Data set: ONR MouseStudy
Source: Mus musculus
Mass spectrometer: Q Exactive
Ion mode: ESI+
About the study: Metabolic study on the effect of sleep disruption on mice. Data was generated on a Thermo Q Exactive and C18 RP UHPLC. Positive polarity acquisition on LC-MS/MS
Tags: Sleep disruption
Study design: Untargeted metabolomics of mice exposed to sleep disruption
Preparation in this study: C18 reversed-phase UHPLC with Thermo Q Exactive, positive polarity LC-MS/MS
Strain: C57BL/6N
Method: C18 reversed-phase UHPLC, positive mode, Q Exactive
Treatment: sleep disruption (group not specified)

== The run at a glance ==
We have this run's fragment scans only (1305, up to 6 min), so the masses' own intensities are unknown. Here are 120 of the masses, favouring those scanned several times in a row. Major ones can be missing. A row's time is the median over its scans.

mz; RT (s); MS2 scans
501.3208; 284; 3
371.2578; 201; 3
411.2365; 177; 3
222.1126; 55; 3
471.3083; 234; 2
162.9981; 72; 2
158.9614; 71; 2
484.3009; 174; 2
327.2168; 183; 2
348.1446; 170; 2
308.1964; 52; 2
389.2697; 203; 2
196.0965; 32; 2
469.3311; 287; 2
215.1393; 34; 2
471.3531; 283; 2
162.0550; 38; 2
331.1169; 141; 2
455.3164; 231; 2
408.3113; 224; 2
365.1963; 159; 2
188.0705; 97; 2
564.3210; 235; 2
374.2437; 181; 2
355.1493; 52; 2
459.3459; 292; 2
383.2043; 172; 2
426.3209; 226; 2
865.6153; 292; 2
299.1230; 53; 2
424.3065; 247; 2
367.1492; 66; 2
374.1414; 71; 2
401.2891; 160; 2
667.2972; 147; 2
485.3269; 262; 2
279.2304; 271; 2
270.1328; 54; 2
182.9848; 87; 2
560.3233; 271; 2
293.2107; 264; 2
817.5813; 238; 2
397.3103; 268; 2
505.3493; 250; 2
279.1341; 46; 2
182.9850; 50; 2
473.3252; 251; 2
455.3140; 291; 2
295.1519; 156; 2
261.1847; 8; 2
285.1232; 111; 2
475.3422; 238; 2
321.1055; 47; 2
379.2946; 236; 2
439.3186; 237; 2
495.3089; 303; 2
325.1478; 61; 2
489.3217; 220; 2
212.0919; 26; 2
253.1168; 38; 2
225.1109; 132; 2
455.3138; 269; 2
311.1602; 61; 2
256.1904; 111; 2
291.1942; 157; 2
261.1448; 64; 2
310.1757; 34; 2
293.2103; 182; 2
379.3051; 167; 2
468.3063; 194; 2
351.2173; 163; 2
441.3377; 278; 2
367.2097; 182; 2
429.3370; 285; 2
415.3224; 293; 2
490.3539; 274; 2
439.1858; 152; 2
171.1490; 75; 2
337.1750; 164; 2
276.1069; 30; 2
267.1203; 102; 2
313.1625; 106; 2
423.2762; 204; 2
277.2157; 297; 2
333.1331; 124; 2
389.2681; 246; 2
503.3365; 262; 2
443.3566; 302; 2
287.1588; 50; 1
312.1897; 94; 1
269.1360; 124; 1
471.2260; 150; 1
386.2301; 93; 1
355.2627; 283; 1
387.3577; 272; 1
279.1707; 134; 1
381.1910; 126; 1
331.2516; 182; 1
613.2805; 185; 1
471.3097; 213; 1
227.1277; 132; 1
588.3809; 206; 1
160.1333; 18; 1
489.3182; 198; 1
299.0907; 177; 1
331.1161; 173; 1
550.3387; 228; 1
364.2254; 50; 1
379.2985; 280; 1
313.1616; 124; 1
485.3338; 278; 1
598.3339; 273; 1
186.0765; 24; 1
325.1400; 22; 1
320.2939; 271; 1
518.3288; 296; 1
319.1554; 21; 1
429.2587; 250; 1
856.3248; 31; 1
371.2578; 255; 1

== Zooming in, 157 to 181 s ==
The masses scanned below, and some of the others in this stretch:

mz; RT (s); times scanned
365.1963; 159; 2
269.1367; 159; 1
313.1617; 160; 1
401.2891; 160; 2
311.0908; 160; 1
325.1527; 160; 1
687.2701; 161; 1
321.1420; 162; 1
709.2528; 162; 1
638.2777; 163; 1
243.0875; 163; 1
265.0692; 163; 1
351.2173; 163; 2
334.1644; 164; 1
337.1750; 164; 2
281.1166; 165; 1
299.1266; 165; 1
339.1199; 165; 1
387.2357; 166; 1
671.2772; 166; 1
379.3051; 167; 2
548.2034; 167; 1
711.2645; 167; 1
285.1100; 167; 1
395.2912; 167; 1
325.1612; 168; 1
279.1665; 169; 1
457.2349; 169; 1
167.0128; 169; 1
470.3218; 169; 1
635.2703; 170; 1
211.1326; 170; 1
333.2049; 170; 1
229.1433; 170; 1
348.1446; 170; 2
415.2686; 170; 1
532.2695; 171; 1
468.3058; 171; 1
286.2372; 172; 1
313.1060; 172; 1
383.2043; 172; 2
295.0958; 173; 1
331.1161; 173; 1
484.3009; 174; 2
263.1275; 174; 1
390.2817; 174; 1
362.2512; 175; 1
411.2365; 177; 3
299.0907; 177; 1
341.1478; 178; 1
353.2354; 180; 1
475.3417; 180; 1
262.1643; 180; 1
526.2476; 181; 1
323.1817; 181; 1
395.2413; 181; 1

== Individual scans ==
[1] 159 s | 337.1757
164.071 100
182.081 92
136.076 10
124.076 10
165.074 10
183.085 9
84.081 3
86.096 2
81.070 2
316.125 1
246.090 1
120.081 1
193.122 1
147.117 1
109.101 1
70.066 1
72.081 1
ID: C17H25N2O5+; most likely C17H24N2O5 as [M+H]+. No structure assigned. This scan alone may not settle the call.
Peak formulas, by exact mass:
- 182.081: C9H12NO3+
- 164.071: C9H10NO2+
- 136.076: C8H10NO+
- 124.076: C7H10NO+

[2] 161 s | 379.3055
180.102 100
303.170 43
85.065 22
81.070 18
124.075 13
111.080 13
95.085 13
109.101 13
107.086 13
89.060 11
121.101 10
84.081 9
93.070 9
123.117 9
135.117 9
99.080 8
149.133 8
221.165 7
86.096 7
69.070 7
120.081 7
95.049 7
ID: The ion is C20H43O6+. This scan alone may not settle the call. Some main peaks are unassigned, so the spectrum may be mixed.

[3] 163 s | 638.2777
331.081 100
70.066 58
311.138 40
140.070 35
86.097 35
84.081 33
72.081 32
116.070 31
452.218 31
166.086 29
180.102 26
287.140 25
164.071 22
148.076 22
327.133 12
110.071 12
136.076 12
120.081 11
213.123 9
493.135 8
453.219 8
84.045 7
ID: Small ions: 120.081 C8H10N+, 116.070 C5H10NO2+, 86.097 C5H12N+, 84.081 C5H10N+, 84.045 C4H6NO+, 72.081 C4H10N+, 70.066 C4H8N+.

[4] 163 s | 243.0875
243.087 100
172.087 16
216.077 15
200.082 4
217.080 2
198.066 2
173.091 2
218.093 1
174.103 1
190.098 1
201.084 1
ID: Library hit: lumichrome; C12H10N4O2; [M+H]+; Cc1cc2nc3[nH]c(=O)[nH]c(=O)c3nc2cc1C.
Peak formulas, by exact mass:
- 243.087: precursor
- 216.077: C11H10N3O2+ (loss of HCN)
- 200.082: C11H10N3O+ (loss of HNCO)
- 198.066: C11H8N3O+ (loss of CH3NO)
- 172.087: C10H10N3+ (loss of C2HNO2)

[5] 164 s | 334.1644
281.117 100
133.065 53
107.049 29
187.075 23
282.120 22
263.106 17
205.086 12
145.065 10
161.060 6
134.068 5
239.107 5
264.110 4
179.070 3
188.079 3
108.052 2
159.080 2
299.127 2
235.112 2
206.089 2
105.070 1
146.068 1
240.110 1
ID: C18H24NO5+; most likely C18H20O5 as [M+NH4]+. No structure assigned.
Peak formulas, by exact mass:
- 281.117: C18H17O3+ (loss of 2 H2O + NH3)
- 263.106: C18H15O2+
- 239.107: C16H15O2+
- 205.086: C12H13O3+
- 187.075: C12H11O2+
- 161.060: C10H9O2+
- 145.065: C10H9O+
- 133.065: C9H9O+
- 107.049: C7H7O+

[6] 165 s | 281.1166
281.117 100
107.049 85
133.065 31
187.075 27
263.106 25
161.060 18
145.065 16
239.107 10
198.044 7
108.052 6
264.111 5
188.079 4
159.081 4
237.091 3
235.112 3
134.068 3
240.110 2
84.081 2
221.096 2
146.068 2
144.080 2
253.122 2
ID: Elutes with scan 5, and the two masses fit one molecule, C18H20O5, as [M+NH4]+ there and [M+H-2H2O]+ here. That would make the ion C18H17O3+.
Peak formulas, by exact mass:
- 281.117: precursor
- 263.106: C18H15O2+ (loss of H2O)
- 239.107: C16H15O2+ (loss of C2H2O)
- 187.075: C12H11O2+ (loss of C6H6O)
- 161.060: C10H9O2+
- 159.081: C11H11O+
- 145.065: C10H9O+
- 133.065: C9H9O+
- 107.049: C7H7O+

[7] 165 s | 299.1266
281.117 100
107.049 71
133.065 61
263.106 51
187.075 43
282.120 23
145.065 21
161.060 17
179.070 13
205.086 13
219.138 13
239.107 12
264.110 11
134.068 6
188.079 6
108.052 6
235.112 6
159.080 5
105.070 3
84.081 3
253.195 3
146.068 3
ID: Elutes with scan 5, and the two masses fit one molecule, C18H20O5, as [M+NH4]+ there and [M+H-H2O]+ here. Going by this scan only: Formula C18H18O4, ion [M+H]+. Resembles Enterolactone (O=C1OCC(Cc2cccc(O)c2)C1Cc1cccc(O)c1) but not peak for peak; possibly an isomer.
Peak formulas, by exact mass:
- 281.117: C18H17O3+ (loss of H2O)
- 263.106: C18H15O2+ (loss of 2 H2O)
- 239.107: C16H15O2+ (loss of C2H4O2)
- 235.112: C17H15O+ (loss of CH2O2 + H2O)
- 205.086: C12H13O3+ (loss of C6H6O)
- 187.075: C12H11O2+
- 179.070: C10H11O3+
- 161.060: C10H9O2+
- 159.080: C11H11O+
- 145.065: C10H9O+
- 133.065: C9H9O+
- 107.049: C7H7O+

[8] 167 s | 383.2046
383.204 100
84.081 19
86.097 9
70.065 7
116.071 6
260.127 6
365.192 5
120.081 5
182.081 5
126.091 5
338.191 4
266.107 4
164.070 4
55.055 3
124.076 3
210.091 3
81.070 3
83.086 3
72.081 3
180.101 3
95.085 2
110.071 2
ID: Small ions: 120.081 C8H10N+, 116.071 C5H10NO2+, 110.071 C5H8N3+, 95.085 C7H11+, 86.097 C5H12N+, 84.081 C5H10N+, 83.086 C6H11+, 81.070 C6H9+, 72.081 C4H10N+, 70.065 C4H8N+, 55.055 C4H7+. Ranked ion formulas (unconfirmed): C16H27N6O5+, score 0.10; C14H32N4O6P+, score 0.08.

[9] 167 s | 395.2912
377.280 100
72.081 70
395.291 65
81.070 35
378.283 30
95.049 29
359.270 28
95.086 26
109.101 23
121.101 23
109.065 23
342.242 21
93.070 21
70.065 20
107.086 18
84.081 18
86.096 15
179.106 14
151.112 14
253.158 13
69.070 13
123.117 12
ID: C22H39N2O4+; most likely C22H38N2O4 as [M+H]+. No structure assigned.
Peak formulas, by exact mass:
- 395.291: precursor
- 377.280: C22H37N2O3+ (loss of H2O)
- 359.270: C22H35N2O2+ (loss of 2 H2O)
- 342.242: C22H32NO2+ (loss of 2 H2O + NH3)
- 179.106: C11H15O2+
- 151.112: C10H15O+
- 123.117: C9H15+
- 109.101: C8H13+
- 109.065: C7H9O+
- 107.086: C8H11+
- 95.086: C7H11+
- 95.049: C6H7O+
- 93.070: C7H9+
- 86.096: C5H12N+
- 84.081: C5H10N+
- 81.070: C6H9+
- 72.081: C4H10N+
- 70.065: C4H8N+
- 69.070: C5H9+

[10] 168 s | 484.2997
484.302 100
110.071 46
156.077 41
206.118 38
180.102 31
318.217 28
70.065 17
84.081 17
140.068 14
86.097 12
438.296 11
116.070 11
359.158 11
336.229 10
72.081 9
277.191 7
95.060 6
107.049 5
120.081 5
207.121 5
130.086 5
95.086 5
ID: Best ion formula, uncertain: C24H42N3O7+. This scan alone may not settle the call.
Peak formulas, by exact mass:
- 484.302: precursor
- 438.296: C23H40N3O5+ (loss of CH2O2)
- 336.229: C18H30N3O3+
- 318.217: C18H28N3O2+
- 277.191: C16H25N2O2+
- 206.118: C12H16NO2+
- 180.102: C10H14NO2+
- 156.077: C6H10N3O2+
- 130.086: C6H12NO2+
- 120.081: C8H10N+
- 116.070: C5H10NO2+
- 110.071: C5H8N3+
- 107.049: C7H7O+
- 95.086: C7H11+
- 95.060: C5H7N2+
- 86.097: C5H12N+
- 84.081: C5H10N+
- 72.081: C4H10N+
- 70.065: C4H8N+

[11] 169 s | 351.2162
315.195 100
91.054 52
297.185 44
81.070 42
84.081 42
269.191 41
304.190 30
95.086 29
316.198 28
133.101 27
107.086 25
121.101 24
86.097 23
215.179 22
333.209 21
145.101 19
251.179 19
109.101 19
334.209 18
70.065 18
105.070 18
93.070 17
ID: Neutral losses: 2 H2O to 315.195, 3 H2O to 297.185. Small ions: 145.101 C11H13+, 133.101 C10H13+, 109.101 C8H13+, 107.086 C8H11+, 105.070 C8H9+, 95.086 C7H11+, 93.070 C7H9+, 91.054 C7H7+, 86.097 C5H12N+, 84.081 C5H10N+, 81.070 C6H9+, 70.065 C4H8N+.

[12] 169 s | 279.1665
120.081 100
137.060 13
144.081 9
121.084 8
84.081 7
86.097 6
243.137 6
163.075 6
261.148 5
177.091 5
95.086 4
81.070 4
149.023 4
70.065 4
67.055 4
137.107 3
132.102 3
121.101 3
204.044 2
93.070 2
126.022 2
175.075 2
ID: Small ions: 86.097 C5H12N+, 84.081 C5H10N+.

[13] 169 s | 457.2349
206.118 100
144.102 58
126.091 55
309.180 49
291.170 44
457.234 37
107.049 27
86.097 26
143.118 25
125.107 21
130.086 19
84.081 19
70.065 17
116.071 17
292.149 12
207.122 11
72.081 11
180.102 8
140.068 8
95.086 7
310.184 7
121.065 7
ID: Best ion formula, uncertain: C25H33N2O6+.
Peak formulas, by exact mass:
- 457.234: precursor
- 309.180: C16H25N2O4+
- 291.170: C16H23N2O3+
- 206.118: C12H16NO2+
- 180.102: C10H14NO2+
- 144.102: C7H14NO2+
- 143.118: C7H15N2O+
- 130.086: C6H12NO2+
- 126.091: C7H12NO+
- 125.107: C7H13N2+
- 121.065: C8H9O+
- 116.071: C5H10NO2+
- 107.049: C7H7O+
- 95.086: C7H11+
- 86.097: C5H12N+
- 84.081: C5H10N+
- 72.081: C4H10N+
- 70.065: C4H8N+
Chance of each structure for C25H32N2O6 [M+H]+:
- O=C(O)CCCN(CCCNC(=O)CCc1ccc(O)cc1)C(=O)CCc1ccc(O)cc1 (in silico) 0.12
- none of these 0.88

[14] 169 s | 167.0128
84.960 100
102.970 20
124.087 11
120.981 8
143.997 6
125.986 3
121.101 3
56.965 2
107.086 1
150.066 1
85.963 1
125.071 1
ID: Likely inorganic or metal-containing ion.

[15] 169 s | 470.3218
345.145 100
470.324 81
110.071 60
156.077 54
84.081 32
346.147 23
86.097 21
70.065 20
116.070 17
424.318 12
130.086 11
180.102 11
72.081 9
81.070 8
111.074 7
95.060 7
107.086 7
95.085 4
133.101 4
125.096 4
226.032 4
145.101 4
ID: Neutral losses: CH2O2 to 424.318. Small ions: 116.070 C5H10NO2+, 107.086 C8H11+, 95.060 C5H7N2+, 86.097 C5H12N+, 84.081 C5H10N+, 81.070 C6H9+, 72.081 C4H10N+, 70.065 C4H8N+.

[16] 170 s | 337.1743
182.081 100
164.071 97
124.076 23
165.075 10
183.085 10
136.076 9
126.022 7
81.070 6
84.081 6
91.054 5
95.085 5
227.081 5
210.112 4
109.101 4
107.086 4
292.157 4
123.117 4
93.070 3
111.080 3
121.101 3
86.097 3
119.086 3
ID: Best ion formula, uncertain: C17H25N2O5+. This scan alone may not settle the call.
Peak formulas, by exact mass:
- 210.112: C11H16NO3+
- 182.081: C9H12NO3+
- 164.071: C9H10NO2+
- 136.076: C8H10NO+
- 124.076: C7H10NO+
- 95.085: C7H11+
- 91.054: C7H7+
- 84.081: C5H10N+
- 81.070: C6H9+

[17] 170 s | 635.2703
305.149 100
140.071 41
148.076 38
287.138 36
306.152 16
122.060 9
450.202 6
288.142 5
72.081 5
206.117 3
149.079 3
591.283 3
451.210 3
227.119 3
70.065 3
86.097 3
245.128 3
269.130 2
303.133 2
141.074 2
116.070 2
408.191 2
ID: C33H39N4O9+; most likely C33H38N4O9 as [M+H]+. No structure assigned. This scan alone may not settle the call.
Peak formulas, by exact mass:
- 450.202: C25H28N3O5+
- 305.149: C16H21N2O4+
- 287.138: C16H19N2O3+
- 148.076: C9H10NO+
- 140.071: C7H10NO2+
- 122.060: C7H8NO+
- 72.081: C4H10N+

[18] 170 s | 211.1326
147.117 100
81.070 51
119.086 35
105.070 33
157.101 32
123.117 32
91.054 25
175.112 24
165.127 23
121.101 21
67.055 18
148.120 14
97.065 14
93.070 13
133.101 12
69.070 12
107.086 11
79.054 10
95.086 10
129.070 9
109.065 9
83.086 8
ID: A weak lead: FA 12:2;O2, C12H20O4, [M+H-H2O]+.
Peak formulas, by exact mass:
- 175.112: C12H15O+ (loss of 2 H2O)
- 165.127: C11H17O+ (loss of CH2O2)
- 157.101: C12H13+ (loss of 3 H2O)
- 147.117: C11H15+ (loss of CH2O2 + H2O)
- 133.101: C10H13+ (loss of C2H6O3)
- 129.070: C10H9+
- 123.117: C9H15+ (loss of C3H4O3)
- 119.086: C9H11+ (loss of C3H8O3)
- 109.065: C7H9O+
- 107.086: C8H11+
- 105.070: C8H9+
- 97.065: C6H9O+
- 95.086: C7H11+
- 93.070: C7H9+
- 91.054: C7H7+
- 83.086: C6H11+
- 81.070: C6H9+
- 79.054: C6H7+
- 69.070: C5H9+
- 67.055: C5H7+

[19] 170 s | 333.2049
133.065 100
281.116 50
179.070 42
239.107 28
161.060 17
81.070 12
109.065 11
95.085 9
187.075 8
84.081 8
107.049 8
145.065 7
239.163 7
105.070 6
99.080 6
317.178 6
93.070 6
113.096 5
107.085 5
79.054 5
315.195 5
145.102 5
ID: The ion is C20H29O4+.
Peak formulas, by exact mass:
- 315.195: C20H27O3+ (loss of H2O)
- 187.075: C12H11O2+
- 179.070: C10H11O3+
- 161.060: C10H9O2+
- 145.102: C11H13+
- 145.065: C10H9O+
- 133.065: C9H9O+
- 113.096: C7H13O+
- 109.065: C7H9O+
- 107.085: C8H11+
- 107.049: C7H7O+
- 105.070: C8H9+
- 99.080: C6H11O+
- 95.085: C7H11+
- 93.070: C7H9+
- 81.070: C6H9+
- 79.054: C6H7+

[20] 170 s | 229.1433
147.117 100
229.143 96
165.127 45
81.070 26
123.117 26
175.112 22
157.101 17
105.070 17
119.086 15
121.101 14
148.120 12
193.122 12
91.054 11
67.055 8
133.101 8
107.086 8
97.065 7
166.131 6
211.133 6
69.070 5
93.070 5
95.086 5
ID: Comes out with scan 18, and the two masses fit one molecule, C12H20O4, as [M+H-H2O]+ there and [M+H]+ here. Probably FA 12:2;O2, C12H20O4, as [M+H]+.
Peak formulas, by exact mass:
- 229.143: precursor
- 211.133: C12H19O3+ (loss of H2O)
- 193.122: C12H17O2+ (loss of 2 H2O)
- 175.112: C12H15O+ (loss of 3 H2O)
- 165.127: C11H17O+ (loss of CH2O2 + H2O)
- 157.101: C12H13+
- 147.117: C11H15+
- 133.101: C10H13+
- 123.117: C9H15+
- 119.086: C9H11+
- 107.086: C8H11+
- 105.070: C8H9+
- 97.065: C6H9O+
- 95.086: C7H11+
- 93.070: C7H9+
- 91.054: C7H7+
- 81.070: C6H9+
- 69.070: C5H9+
- 67.055: C5H7+

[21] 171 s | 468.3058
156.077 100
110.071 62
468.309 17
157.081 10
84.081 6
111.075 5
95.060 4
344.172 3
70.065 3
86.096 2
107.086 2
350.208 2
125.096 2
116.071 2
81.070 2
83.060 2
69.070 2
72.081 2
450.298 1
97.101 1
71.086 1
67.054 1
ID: C24H42N3O6+; most likely C24H41N3O6 as [M+H]+. No structure assigned.
Peak formulas, by exact mass:
- 468.309: precursor
- 156.077: C6H10N3O2+
- 110.071: C5H8N3+
- 95.060: C5H7N2+
- 84.081: C5H10N+

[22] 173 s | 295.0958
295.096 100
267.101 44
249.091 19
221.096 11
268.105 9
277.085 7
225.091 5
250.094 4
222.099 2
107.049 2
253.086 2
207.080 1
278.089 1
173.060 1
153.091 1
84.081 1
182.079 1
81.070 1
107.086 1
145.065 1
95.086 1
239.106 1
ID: The ion is C18H15O4+.
Peak formulas, by exact mass:
- 295.096: precursor
- 277.085: C18H13O3+ (loss of H2O)
- 267.101: C17H15O3+ (loss of CO)
- 249.091: C17H13O2+ (loss of CH2O2)
- 225.091: C15H13O2+ (loss of C3H2O2)
- 221.096: C16H13O+ (loss of C2H2O3)
- 107.049: C7H7O+

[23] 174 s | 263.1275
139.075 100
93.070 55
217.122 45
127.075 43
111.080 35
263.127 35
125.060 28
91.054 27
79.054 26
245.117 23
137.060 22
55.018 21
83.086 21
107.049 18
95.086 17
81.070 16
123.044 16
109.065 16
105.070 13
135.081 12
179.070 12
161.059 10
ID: The ion is C15H19O4+.
Peak formulas, by exact mass:
- 263.127: precursor
- 245.117: C15H17O3+ (loss of H2O)
- 217.122: C14H17O2+ (loss of CH2O2)
- 179.070: C10H11O3+ (loss of C5H8O)
- 161.059: C10H9O2+
- 139.075: C8H11O2+
- 137.060: C8H9O2+
- 135.081: C9H11O+
- 127.075: C7H11O2+
- 125.060: C7H9O2+
- 123.044: C7H7O2+
- 111.080: C7H11O+
- 109.065: C7H9O+
- 107.049: C7H7O+
- 105.070: C8H9+
- 95.086: C7H11+
- 93.070: C7H9+
- 91.054: C7H7+
- 83.086: C6H11+
- 81.070: C6H9+
- 79.054: C6H7+
- 55.018: C3H3O+

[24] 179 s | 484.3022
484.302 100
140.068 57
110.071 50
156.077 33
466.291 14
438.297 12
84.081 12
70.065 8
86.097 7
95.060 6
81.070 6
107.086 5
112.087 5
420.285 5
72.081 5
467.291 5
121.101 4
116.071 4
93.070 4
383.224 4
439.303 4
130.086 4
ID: C24H42N3O7+; most likely C24H41N3O7 as [M+H]+. No structure assigned. This scan alone may not settle the call.
Peak formulas, by exact mass:
- 484.302: precursor
- 466.291: C24H40N3O6+ (loss of H2O)
- 438.297: C23H40N3O5+ (loss of CH2O2)
- 420.285: C23H38N3O4+ (loss of CH2O2 + H2O)
- 156.077: C6H10N3O2+
- 130.086: C6H12NO2+
- 116.071: C5H10NO2+
- 112.087: C5H10N3+
- 110.071: C5H8N3+
- 107.086: C8H11+
- 95.060: C5H7N2+
- 93.070: C7H9+
- 86.097: C5H12N+
- 84.081: C5H10N+
- 81.070: C6H9+
- 72.081: C4H10N+
- 70.065: C4H8N+

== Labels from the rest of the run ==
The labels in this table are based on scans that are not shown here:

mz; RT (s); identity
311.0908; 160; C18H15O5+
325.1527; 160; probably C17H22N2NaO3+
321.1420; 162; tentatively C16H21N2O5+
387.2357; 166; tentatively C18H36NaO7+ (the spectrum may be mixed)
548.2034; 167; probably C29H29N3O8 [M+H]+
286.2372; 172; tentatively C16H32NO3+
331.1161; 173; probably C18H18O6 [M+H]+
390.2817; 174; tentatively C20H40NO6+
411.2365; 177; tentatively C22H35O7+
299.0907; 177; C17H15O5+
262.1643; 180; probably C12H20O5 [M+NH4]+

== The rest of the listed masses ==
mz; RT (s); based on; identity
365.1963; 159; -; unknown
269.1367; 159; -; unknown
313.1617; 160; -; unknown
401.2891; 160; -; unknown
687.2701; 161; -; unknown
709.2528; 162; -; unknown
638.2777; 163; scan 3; unknown
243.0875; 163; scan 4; putatively lumichrome, C12H10N4O2 [M+H]+
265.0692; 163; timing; probably [M+Na]+ of the molecule that gives 243.0875 (putatively lumichrome)
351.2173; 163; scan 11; unknown
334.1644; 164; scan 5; probably C18H20O5 [M+NH4]+
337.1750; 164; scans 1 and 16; probably C17H24N2O5 [M+H]+
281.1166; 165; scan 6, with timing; probably [M+H-H2O]+ of the molecule that gives 299.1266 (tentatively Enterolactone or an isomer)
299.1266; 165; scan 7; tentatively Enterolactone or an isomer, C18H18O4 [M+H]+
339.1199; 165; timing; probably [M+Na]+ of the molecule that gives 334.1644 (C18H20O5)
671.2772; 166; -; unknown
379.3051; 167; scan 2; probably C20H43O6+ (the spectrum may be mixed)
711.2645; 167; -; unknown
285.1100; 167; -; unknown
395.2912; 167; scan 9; probably C22H38N2O4 [M+H]+
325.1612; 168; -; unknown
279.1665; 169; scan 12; unknown
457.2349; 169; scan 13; tentatively C25H33N2O6+
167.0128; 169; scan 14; probably an inorganic or metal-containing ion
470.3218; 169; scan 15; unknown
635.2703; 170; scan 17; probably C33H38N4O9 [M+H]+
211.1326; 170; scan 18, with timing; probably [M+H-H2O]+ of the molecule that gives 229.1433 (likely FA 12:2;O2)
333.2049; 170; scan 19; C20H29O4+
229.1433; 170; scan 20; likely FA 12:2;O2, C12H20O4 [M+H]+
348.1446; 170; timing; probably [M+NH4]+ of the molecule that gives 331.1161 (C18H18O6)
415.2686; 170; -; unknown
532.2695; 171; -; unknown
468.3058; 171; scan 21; probably C24H41N3O6 [M+H]+
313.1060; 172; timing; probably [M+H-H2O]+ of the molecule that gives 331.1161 (C18H18O6)
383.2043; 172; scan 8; unknown
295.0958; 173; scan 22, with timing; probably [M+H-2H2O]+ of the molecule that gives 331.1161 (C18H18O6)
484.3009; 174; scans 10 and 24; probably C24H41N3O7 [M+H]+
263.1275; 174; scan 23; C15H19O4+
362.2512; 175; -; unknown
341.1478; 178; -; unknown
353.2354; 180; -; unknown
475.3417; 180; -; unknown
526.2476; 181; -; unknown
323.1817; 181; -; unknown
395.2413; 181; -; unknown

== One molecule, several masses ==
- At 163 s, 2 masses probably come from one molecule, putatively lumichrome (C12H10N4O2): 243.0875 [M+H]+ and 265.0692 [M+Na]+.
- At 164 s, 2 masses probably come from one molecule, C18H20O5: 334.1644 [M+NH4]+ and 339.1199 [M+Na]+.
- At 165 s, 2 masses probably come from one molecule, tentatively Enterolactone or an isomer (C18H18O4): 299.1266 [M+H]+ and 281.1166 [M+H-H2O]+.
- At 170 s, 2 masses probably come from one molecule, likely FA 12:2;O2 (C12H20O4): 229.1433 [M+H]+ and 211.1326 [M+H-H2O]+.
- At 173 s, 4 masses probably come from one molecule, C18H18O6: 331.1161 [M+H]+, 348.1446 [M+NH4]+, 313.1060 [M+H-H2O]+ and 295.0958 [M+H-2H2O]+.